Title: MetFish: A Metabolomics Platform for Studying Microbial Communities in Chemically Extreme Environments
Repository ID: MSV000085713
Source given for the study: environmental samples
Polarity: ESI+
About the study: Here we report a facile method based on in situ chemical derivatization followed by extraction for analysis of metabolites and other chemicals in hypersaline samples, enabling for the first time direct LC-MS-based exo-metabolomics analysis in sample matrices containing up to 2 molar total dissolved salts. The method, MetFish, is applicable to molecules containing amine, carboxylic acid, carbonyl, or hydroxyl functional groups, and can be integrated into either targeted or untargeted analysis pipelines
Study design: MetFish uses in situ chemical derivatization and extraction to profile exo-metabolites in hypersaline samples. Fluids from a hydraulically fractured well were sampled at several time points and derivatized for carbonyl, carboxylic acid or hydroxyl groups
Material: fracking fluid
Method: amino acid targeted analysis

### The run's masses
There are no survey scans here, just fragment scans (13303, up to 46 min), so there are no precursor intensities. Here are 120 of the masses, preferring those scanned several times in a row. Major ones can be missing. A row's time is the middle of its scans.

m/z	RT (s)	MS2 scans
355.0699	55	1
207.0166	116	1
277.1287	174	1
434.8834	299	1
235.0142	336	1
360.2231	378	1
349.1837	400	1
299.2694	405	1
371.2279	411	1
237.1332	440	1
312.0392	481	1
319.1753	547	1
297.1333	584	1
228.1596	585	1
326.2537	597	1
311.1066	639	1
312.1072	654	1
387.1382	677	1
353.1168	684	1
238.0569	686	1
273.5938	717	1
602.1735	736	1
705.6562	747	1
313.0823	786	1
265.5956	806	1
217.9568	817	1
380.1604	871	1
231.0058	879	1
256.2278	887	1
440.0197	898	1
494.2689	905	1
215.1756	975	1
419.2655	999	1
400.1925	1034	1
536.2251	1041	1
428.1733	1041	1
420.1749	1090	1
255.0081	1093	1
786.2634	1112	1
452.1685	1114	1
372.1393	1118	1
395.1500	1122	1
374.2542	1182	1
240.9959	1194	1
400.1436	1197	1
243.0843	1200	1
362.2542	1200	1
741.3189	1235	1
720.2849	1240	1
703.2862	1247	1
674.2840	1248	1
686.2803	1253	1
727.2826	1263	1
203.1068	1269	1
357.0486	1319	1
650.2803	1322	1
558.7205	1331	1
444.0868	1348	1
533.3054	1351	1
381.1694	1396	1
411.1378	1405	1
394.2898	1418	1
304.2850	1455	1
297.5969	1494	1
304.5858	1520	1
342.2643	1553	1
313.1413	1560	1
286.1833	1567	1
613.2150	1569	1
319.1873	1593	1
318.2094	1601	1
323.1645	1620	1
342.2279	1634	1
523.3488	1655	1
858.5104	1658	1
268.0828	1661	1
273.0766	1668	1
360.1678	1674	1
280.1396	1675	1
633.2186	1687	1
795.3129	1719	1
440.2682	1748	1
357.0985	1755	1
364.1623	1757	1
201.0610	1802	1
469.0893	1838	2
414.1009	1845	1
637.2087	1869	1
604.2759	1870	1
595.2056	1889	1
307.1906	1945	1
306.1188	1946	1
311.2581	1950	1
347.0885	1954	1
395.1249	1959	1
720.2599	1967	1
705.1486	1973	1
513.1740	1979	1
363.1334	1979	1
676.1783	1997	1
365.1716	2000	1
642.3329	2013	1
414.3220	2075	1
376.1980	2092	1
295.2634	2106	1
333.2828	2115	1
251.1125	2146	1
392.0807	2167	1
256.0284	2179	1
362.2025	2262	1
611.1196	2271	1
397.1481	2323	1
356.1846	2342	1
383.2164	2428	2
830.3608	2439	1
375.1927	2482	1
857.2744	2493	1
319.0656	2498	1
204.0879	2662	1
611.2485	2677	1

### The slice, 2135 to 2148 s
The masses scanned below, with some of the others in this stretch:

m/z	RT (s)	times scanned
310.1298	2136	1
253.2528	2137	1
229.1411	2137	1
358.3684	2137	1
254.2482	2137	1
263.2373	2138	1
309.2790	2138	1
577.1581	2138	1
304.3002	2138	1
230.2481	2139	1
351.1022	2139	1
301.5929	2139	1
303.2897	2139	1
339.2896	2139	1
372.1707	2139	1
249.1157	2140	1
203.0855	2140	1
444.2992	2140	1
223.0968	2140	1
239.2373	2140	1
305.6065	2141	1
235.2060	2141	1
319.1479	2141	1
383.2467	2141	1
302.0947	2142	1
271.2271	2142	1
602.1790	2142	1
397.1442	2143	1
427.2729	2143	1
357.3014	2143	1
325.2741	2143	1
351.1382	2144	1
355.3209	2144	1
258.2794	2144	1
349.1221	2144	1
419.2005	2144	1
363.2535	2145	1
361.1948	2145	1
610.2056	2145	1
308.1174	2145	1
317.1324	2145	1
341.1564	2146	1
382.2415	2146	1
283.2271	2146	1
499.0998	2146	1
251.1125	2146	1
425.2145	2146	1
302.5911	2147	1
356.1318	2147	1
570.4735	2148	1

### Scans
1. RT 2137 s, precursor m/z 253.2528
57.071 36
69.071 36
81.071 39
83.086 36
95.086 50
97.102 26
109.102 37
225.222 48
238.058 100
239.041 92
Ion formula C17H33O+; adduct and structure open.
Peaks:
m/z 225.222 C15H29O+
m/z 109.102 C8H13+
m/z 97.102 C7H13+
m/z 95.086 C7H11+
m/z 83.086 C6H11+
m/z 81.071 C6H9+
m/z 69.071 C5H9+
m/z 57.071 C4H9+
Candidates for C17H34O2 [M+H-H2O]+, with the chance of each:
4-hydroxyheptadecan-6-one, CCCCCCCCCCCC(=O)CC(O)CCC 0.15
FA 17:0, CCCCCCCCCCCCCCCCC(=O)O 0.03
1-hydroxyheptadecan-4-one, CCCCCCCCCCCCCC(=O)CCCO 0.03
none of these 0.79

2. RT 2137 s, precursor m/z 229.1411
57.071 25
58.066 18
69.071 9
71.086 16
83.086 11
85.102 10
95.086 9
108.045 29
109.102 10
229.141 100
Likely formula C10H22O4 ([M+Na]+, ion C10H22NaO4+). A better scan would help confirm this.
Peaks:
m/z 229.141 precursor
m/z 109.102 C8H13+
m/z 95.086 C7H11+
m/z 85.102 C6H13+
m/z 83.086 C6H11+
m/z 71.086 C5H11+
m/z 69.071 C5H9+
m/z 57.071 C4H9+

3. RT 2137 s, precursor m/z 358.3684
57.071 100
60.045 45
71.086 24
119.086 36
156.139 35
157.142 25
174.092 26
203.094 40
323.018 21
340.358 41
Likely formula C22H47NO2 ([M+H]+, ion C22H48NO2+).
Peaks:
m/z 340.358 C22H46NO+
m/z 156.139 C9H18NO+
m/z 71.086 C5H11+
m/z 60.045 C2H6NO+
m/z 57.071 C4H9+

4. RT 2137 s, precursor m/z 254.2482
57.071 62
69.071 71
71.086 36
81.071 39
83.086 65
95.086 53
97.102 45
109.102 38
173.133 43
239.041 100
Ion formula C16H32NO+; adduct and structure open.
Peaks:
m/z 109.102 C8H13+
m/z 97.102 C7H13+
m/z 95.086 C7H11+
m/z 83.086 C6H11+
m/z 81.071 C6H9+
m/z 71.086 C5H11+
m/z 69.071 C5H9+
m/z 57.071 C4H9+

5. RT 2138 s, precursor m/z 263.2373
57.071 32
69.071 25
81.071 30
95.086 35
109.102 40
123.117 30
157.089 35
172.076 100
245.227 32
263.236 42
Ion formula C18H31O+; adduct and structure open.
Peaks:
m/z 263.236 precursor
m/z 245.227 C18H29+
m/z 123.117 C9H15+
m/z 109.102 C8H13+
m/z 95.086 C7H11+
m/z 81.071 C6H9+
m/z 69.071 C5H9+
m/z 57.071 C4H9+

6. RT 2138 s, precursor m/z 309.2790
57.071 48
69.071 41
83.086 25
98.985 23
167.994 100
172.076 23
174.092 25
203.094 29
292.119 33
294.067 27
Ion formula C20H37O2+; adduct and structure open.

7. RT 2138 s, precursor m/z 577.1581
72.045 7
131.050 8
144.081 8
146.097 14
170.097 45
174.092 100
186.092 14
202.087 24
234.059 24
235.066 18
By mass alone: 146.097 C10H12N+, 144.081 C10H10N+, 72.045 C3H6NO+. No formula scored well. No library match.

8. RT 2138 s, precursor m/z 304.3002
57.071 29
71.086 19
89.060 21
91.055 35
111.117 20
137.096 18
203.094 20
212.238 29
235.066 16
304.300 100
Best ion formula, uncertain: C21H38N+.
Peaks:
m/z 304.300 precursor
m/z 212.238 C14H30N+
m/z 111.117 C8H15+
m/z 91.055 C7H7+
m/z 71.086 C5H11+
m/z 57.071 C4H9+

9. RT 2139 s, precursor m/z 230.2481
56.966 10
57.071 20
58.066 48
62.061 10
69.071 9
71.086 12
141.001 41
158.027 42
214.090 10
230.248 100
Ion formula C14H32NO+; adduct and structure open.
Peaks:
m/z 230.248 precursor
m/z 71.086 C5H11+
m/z 69.071 C5H9+
m/z 57.071 C4H9+

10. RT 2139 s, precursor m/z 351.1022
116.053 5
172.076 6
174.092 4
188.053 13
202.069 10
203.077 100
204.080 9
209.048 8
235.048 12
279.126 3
Formula candidates: C16H19N2O5S+ 0.27. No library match.

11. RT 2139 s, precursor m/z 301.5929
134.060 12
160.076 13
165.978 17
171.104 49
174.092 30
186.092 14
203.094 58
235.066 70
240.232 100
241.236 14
No formula scored well. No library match.

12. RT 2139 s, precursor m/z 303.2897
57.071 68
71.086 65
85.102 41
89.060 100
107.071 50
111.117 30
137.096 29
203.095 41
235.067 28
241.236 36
Best ion formula, uncertain: C18H39O3+.
Peaks:
m/z 111.117 C8H15+
m/z 107.071 C4H11O3+
m/z 85.102 C6H13+
m/z 71.086 C5H11+
m/z 57.071 C4H9+

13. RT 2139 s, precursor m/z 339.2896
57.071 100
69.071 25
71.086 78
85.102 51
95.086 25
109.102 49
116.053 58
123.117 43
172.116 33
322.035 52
Ion formula C21H39O3+; adduct and structure open.
Peaks:
m/z 123.117 C9H15+
m/z 109.102 C8H13+
m/z 95.086 C7H11+
m/z 85.102 C6H13+
m/z 71.086 C5H11+
m/z 69.071 C5H9+
m/z 57.071 C4H9+

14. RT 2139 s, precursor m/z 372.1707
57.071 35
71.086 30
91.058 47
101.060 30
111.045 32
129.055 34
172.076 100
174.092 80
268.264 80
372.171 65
By mass alone: 111.045 C6H7O2+, 101.060 C5H9O2+, 71.086 C5H11+, 57.071 C4H9+. No formula scored well. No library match.

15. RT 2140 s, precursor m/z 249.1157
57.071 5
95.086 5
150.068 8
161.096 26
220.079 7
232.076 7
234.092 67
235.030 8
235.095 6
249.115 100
By mass alone: 95.086 C7H11+, 57.071 C4H9+. No formula scored well. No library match.

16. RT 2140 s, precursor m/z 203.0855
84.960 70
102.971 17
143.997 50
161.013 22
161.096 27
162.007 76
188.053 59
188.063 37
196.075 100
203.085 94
No formula scored well. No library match.

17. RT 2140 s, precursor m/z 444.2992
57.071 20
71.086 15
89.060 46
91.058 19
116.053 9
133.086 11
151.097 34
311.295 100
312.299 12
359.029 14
Best ion formula, uncertain: C20H46NO7S+.
Peaks:
m/z 151.097 C6H15O4+
m/z 133.086 C6H13O3+
m/z 91.058 C4H11S+
m/z 89.060 C4H9O2+
m/z 71.086 C5H11+
m/z 57.071 C4H9+
Candidates for C20H42O7S [M+NH4]+, with the chance of each:
2-[2-(2-tetradecoxyethoxy)ethoxy]ethyl hydrogen sulfate, CCCCCCCCCCCCCCOCCOCCOCCOS(=O)(=O)O 0.36
none of these 0.64

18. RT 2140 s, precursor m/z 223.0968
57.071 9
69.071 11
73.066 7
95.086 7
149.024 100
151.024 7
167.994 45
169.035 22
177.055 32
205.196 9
Likely formula C12H14O4 ([M+H]+, ion C12H15O4+). Likely class: Benzene and substituted derivatives.
Peaks:
m/z 177.055 C10H9O3+
m/z 149.024 C8H5O3+
m/z 95.086 C7H11+
m/z 73.066 C4H9O+
m/z 69.071 C5H9+
m/z 57.071 C4H9+
Candidates for C12H14O4 [M+H]+, with the chance of each:
Diethyl phthalate, CCOC(=O)c1ccccc1C(=O)OCC 0.21
none of these 0.79

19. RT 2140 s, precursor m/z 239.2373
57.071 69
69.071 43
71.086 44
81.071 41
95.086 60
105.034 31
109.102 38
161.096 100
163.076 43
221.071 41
Ion formula C16H31O+; adduct and structure open.
Peaks:
m/z 109.102 C8H13+
m/z 95.086 C7H11+
m/z 81.071 C6H9+
m/z 71.086 C5H11+
m/z 69.071 C5H9+
m/z 57.071 C4H9+
Candidates for C16H32O2 [M+H-H2O]+, with the chance of each:
4-hydroxyhexadecan-2-one, CCCCCCCCCCCCC(O)CC(C)=O 0.07
2-hydroxy-2-methylpentadecan-4-one, CCCCCCCCCCCC(=O)CC(C)(C)O 0.04
Palmitic acid, CCCCCCCCCCCCCCCC(=O)O 0.04
none of these 0.85

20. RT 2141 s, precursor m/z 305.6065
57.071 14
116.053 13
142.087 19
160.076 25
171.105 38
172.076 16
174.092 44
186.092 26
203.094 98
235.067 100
By mass alone: 57.071 C4H9+. No formula scored well. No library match.

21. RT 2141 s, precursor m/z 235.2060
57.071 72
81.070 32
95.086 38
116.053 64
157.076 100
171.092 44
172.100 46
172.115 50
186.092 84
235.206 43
Best ion formula, uncertain: C16H27O+. The call may need more than this one scan. Some main peaks are unassigned, so the spectrum may be mixed.

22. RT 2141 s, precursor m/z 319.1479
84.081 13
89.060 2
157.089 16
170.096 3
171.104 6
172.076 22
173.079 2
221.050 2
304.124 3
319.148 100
Likely N,N-dimethyl-5-piperidin-1-ylsulfonylnaphthalen-1-amine, CN(C)c1cccc2c(S(=O)(=O)N3CCCCC3)cccc12 (C17H22N2O2S, [M+H]+).
Peaks:
m/z 319.148 precursor
m/z 172.076 C11H10NO+
m/z 157.089 C11H11N+•
m/z 84.081 C5H10N+ tetrahydropyridinium (piperidine type)
Candidates for C17H22N2O2S [M+H]+, with the chance of each:
N,N-dimethyl-5-piperidin-1-ylsulfonylnaphthalen-1-amine, CN(C)c1cccc2c(S(=O)(=O)N3CCCCC3)cccc12 0.74
none of these 0.26

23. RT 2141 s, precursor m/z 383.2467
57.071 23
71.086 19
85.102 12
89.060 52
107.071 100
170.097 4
[M+H]+ of C18H38O6S; a weak lead is 2-(2-tetradecoxyethoxy)ethyl hydrogen sulfate, CCCCCCCCCCCCCCOCCOCCOS(=O)(=O)O or something close to it. Likely class: Organic sulfuric acids and derivatives.
Peaks:
m/z 107.071 C4H11O3+
m/z 89.060 C4H9O2+
m/z 85.102 C6H13+
m/z 71.086 C5H11+
m/z 57.071 C4H9+
Candidates for C18H38O6S [M+H]+, with the chance of each:
2-(2-tetradecoxyethoxy)ethyl hydrogen sulfate, CCCCCCCCCCCCCCOCCOCCOS(=O)(=O)O 0.38
none of these 0.62

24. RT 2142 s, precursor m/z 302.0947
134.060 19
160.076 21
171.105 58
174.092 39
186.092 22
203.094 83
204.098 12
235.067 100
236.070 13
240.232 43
No formula scored well. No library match.

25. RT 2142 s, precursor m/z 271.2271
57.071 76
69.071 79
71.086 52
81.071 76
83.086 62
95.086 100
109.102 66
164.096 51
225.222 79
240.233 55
Likely formula C16H30O3 ([M+H]+, ion C16H31O3+).
Peaks:
m/z 225.222 C15H29O+
m/z 109.102 C8H13+
m/z 95.086 C7H11+
m/z 83.086 C6H11+
m/z 81.071 C6H9+
m/z 71.086 C5H11+
m/z 69.071 C5H9+
m/z 57.071 C4H9+
Candidates for C16H30O3 [M+H]+, with the chance of each:
5-Oxohexadecanoic acid, CCCCCCCCCCCC(=O)CCCC(=O)O 0.21
none of these 0.79

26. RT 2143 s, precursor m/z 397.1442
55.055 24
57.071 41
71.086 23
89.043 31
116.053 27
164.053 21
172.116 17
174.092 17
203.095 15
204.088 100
By mass alone: 71.086 C5H11+, 57.071 C4H9+, 55.055 C4H7+. Formula candidates: C18H25N2O6S+ 0.18. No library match.

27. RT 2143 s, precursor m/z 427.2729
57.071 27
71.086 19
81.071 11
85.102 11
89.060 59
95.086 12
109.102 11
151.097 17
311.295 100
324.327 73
Best ion formula, uncertain: C20H43O7S+.
Peaks:
m/z 151.097 C6H15O4+
m/z 109.102 C8H13+
m/z 95.086 C7H11+
m/z 89.060 C4H9O2+
m/z 85.102 C6H13+
m/z 81.071 C6H9+
m/z 71.086 C5H11+
m/z 57.071 C4H9+

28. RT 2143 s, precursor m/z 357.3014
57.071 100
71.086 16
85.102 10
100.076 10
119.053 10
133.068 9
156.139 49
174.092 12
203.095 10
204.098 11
Best ion formula, uncertain: C21H41O4+.
Peaks:
m/z 85.102 C6H13+
m/z 71.086 C5H11+
m/z 57.071 C4H9+

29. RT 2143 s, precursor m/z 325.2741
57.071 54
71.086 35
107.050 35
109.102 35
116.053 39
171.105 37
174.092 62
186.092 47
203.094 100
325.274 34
Likely formula C20H36O3 ([M+H]+, ion C20H37O3+).

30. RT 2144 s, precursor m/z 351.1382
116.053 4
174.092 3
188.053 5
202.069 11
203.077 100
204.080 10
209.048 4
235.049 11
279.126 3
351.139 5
Formula candidates: C17H23N2O4S+ 0.63. The first would be C17H22N2O4S as [M+H]+. Assuming C17H23N2O4S+: fragments: 202.069 C12H12NS+, 188.053 C11H10NS+. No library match.

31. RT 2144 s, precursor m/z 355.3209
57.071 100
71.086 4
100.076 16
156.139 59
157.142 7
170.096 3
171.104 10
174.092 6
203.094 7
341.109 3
Best ion formula, uncertain: C22H43O3+.
Peaks:
m/z 57.071 C4H9+

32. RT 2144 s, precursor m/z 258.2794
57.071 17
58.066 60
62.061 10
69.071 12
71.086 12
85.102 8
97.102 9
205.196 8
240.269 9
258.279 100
Ion formula C16H36NO+; adduct and structure open.
Peaks:
m/z 258.279 precursor
m/z 240.269 C16H34N+
m/z 97.102 C7H13+
m/z 85.102 C6H13+
m/z 71.086 C5H11+
m/z 69.071 C5H9+
m/z 62.061 C2H8NO+
m/z 58.066 C3H8N+
m/z 57.071 C4H9+

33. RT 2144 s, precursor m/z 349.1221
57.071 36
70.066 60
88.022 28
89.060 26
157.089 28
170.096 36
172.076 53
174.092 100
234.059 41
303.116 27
[M+H]+ of C17H20N2O4S; best candidate, uncertain: CN(C)c1cccc2c(S(=O)(=O)N3CCCC3C(=O)O)cccc12.
Peaks:
m/z 234.059 C12H12NO2S+
m/z 172.076 C11H10NO+
m/z 157.089 C11H11N+•
m/z 88.022 C3H6NS+
m/z 70.066 C4H8N+
m/z 57.071 C4H9+
Candidates for C17H20N2O4S [M+H]+, with the chance of each:
CN(C)c1cccc2c(S(=O)(=O)N3CCCC3C(=O)O)cccc12 0.56
none of these 0.44

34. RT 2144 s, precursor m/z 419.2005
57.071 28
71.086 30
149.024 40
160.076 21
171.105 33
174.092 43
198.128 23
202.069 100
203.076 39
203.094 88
By mass alone: 71.086 C5H11+, 57.071 C4H9+. Formula candidates: C22H31N2O4S+ 0.39. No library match.

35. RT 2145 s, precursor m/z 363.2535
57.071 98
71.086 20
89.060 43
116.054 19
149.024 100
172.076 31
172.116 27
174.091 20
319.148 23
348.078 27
Best ion formula, uncertain: C22H35O4+. The call may need more than this one scan.
Peaks:
m/z 149.024 C8H5O3+
m/z 71.086 C5H11+
m/z 57.071 C4H9+
Candidates for C22H34O4 [M+H]+, with the chance of each:
Diisoheptyl phthalate, CC(C)CCCCOC(=O)c1ccccc1C(=O)OCCCCC(C)C 0.12
Diheptyl phthalate, CCCCCCCOC(=O)c1ccccc1C(=O)OCCCCCCC 0.09
none of these 0.79

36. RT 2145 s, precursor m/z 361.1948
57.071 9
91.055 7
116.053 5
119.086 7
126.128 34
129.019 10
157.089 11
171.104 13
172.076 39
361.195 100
By mass alone: 126.128 C8H16N+, 119.086 C9H11+, 91.055 C7H7+, 57.071 C4H9+. No formula scored well. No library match.

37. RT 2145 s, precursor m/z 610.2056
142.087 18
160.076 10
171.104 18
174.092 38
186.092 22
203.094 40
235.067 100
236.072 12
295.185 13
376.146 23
By mass alone: 142.087 C7H12NO2+. No formula scored well. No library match.

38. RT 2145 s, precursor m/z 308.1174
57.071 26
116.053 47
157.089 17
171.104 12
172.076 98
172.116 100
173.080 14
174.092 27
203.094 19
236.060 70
By mass alone: 57.071 C4H9+. Formula candidates: C12H22NO6S+ 0.41. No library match.

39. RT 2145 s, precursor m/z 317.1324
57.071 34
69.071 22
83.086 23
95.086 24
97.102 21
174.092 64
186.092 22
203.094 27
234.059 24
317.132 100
Best ion formula, uncertain: C17H21N2O2S+. The call may need more than this one scan.
Peaks:
m/z 317.132 precursor
m/z 234.059 C12H12NO2S+
m/z 203.094 C12H13NO2+•
m/z 186.092 C12H12NO+
m/z 97.102 C7H13+
m/z 95.086 C7H11+
m/z 83.086 C6H11+
m/z 69.071 C5H9+
m/z 57.071 C4H9+

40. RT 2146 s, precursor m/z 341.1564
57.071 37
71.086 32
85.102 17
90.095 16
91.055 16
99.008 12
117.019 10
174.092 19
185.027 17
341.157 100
Formula candidates: C12H25N2O9+ 0.58. The first would be C12H24N2O9 as [M+H]+. Assuming C12H25N2O9+: assigned ions: 117.019 C4H5O4+, 99.008 C4H3O3+, 91.055 C7H7+, 85.102 C6H13+, 71.086 C5H11+, 57.071 C4H9+. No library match.

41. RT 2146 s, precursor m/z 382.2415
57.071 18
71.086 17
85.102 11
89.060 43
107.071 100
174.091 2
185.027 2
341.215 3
Formula candidates: C21H36NO3S+ 0.82. The first would be C21H35NO3S as [M+H]+. Assuming C21H36NO3S+: peaks explained: 107.071 C4H11O3+, 85.102 C6H13+, 71.086 C5H11+, 57.071 C4H9+. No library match.

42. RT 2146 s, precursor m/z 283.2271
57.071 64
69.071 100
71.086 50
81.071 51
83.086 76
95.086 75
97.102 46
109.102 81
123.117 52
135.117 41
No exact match. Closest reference: FA 16:1 ([M+H]+ 255.2319), shifted by +27.9949 (+CO). Ion C17H31O3+, neutral C17H30O3. The link is tentative.
Peaks:
m/z 135.117 C10H15+
m/z 123.117 C9H15+
m/z 109.102 C8H13+
m/z 97.102 C7H13+
m/z 95.086 C7H11+
m/z 83.086 C6H11+
m/z 81.071 C6H9+
m/z 71.086 C5H11+
m/z 69.071 C5H9+
m/z 57.071 C4H9+

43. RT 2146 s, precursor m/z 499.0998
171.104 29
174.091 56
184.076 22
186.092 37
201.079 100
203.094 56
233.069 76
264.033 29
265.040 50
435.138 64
No formula scored well. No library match.

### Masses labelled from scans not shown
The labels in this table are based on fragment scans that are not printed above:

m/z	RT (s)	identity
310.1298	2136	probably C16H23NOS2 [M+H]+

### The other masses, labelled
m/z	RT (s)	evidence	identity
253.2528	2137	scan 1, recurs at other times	C17H33O+ (perhaps background, or a peak's tail)
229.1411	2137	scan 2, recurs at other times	probably C10H22O4 [M+Na]+ (perhaps background, or a peak's tail)
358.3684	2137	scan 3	probably C22H47NO2 [M+H]+
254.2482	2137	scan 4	C16H32NO+
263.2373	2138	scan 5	C18H31O+
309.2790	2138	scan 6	probably C20H37O2+
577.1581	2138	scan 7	unassigned
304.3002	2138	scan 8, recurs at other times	tentatively C21H38N+ (perhaps background, or a peak's tail)
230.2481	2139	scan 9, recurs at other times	C14H32NO+ (perhaps background, or a peak's tail)
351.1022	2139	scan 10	unassigned
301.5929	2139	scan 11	unassigned
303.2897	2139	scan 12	tentatively C18H39O3+
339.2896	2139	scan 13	C21H39O3+
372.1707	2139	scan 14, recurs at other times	unassigned (perhaps background, or a peak's tail)
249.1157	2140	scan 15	unassigned
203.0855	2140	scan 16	unassigned
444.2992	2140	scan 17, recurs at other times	tentatively C20H46NO7S+ (perhaps background, or a peak's tail)
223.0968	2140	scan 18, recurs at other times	probably C12H14O4 [M+H]+ (perhaps background, or a peak's tail)
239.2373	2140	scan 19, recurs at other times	C16H31O+ (perhaps background, or a peak's tail)
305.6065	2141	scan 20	unassigned
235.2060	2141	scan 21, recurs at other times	tentatively C16H27O+ (the spectrum may be mixed) (perhaps background, or a peak's tail)
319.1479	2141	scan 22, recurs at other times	likely N,N-dimethyl-5-piperidin-1-ylsulfonylnaphthalen-1-amine, C17H22N2O2S [M+H]+ (perhaps background, or a peak's tail)
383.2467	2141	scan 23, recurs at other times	tentatively 2-(2-tetradecoxyethoxy)ethyl hydrogen sulfate or an isomer, C18H38O6S [M+H]+, usually a lab contaminant (perhaps background, or a peak's tail)
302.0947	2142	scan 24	unassigned
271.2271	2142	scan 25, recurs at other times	probably C16H30O3 [M+H]+ (perhaps background, or a peak's tail)
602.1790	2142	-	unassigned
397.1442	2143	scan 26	unassigned
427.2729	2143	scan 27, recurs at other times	tentatively C20H43O7S+ (perhaps background, or a peak's tail)
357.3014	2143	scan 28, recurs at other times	tentatively C21H41O4+ (perhaps background, or a peak's tail)
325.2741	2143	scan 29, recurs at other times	probably C20H36O3 [M+H]+ (perhaps background, or a peak's tail)
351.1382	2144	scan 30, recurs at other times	unassigned (perhaps background, or a peak's tail)
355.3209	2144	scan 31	tentatively C22H43O3+
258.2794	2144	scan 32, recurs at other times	C16H36NO+ (perhaps background, or a peak's tail)
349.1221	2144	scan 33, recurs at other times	tentatively CN(C)c1cccc2c(S(=O)(=O)N3CCCC3C(=O)O)cccc12, C17H20N2O4S [M+H]+ (perhaps background, or a peak's tail)
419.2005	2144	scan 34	unassigned
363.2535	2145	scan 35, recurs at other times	tentatively C22H35O4+ (perhaps background, or a peak's tail)
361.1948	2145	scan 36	unassigned
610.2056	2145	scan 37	unassigned
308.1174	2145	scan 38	unassigned
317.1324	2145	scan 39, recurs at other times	tentatively C17H21N2O2S+ (perhaps background, or a peak's tail)
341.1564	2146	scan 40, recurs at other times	unassigned (perhaps background, or a peak's tail)
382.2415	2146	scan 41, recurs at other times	unassigned (perhaps background, or a peak's tail)
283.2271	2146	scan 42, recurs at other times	probably C17H30O3 [M+H]+ (perhaps background, or a peak's tail)
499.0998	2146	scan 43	unassigned
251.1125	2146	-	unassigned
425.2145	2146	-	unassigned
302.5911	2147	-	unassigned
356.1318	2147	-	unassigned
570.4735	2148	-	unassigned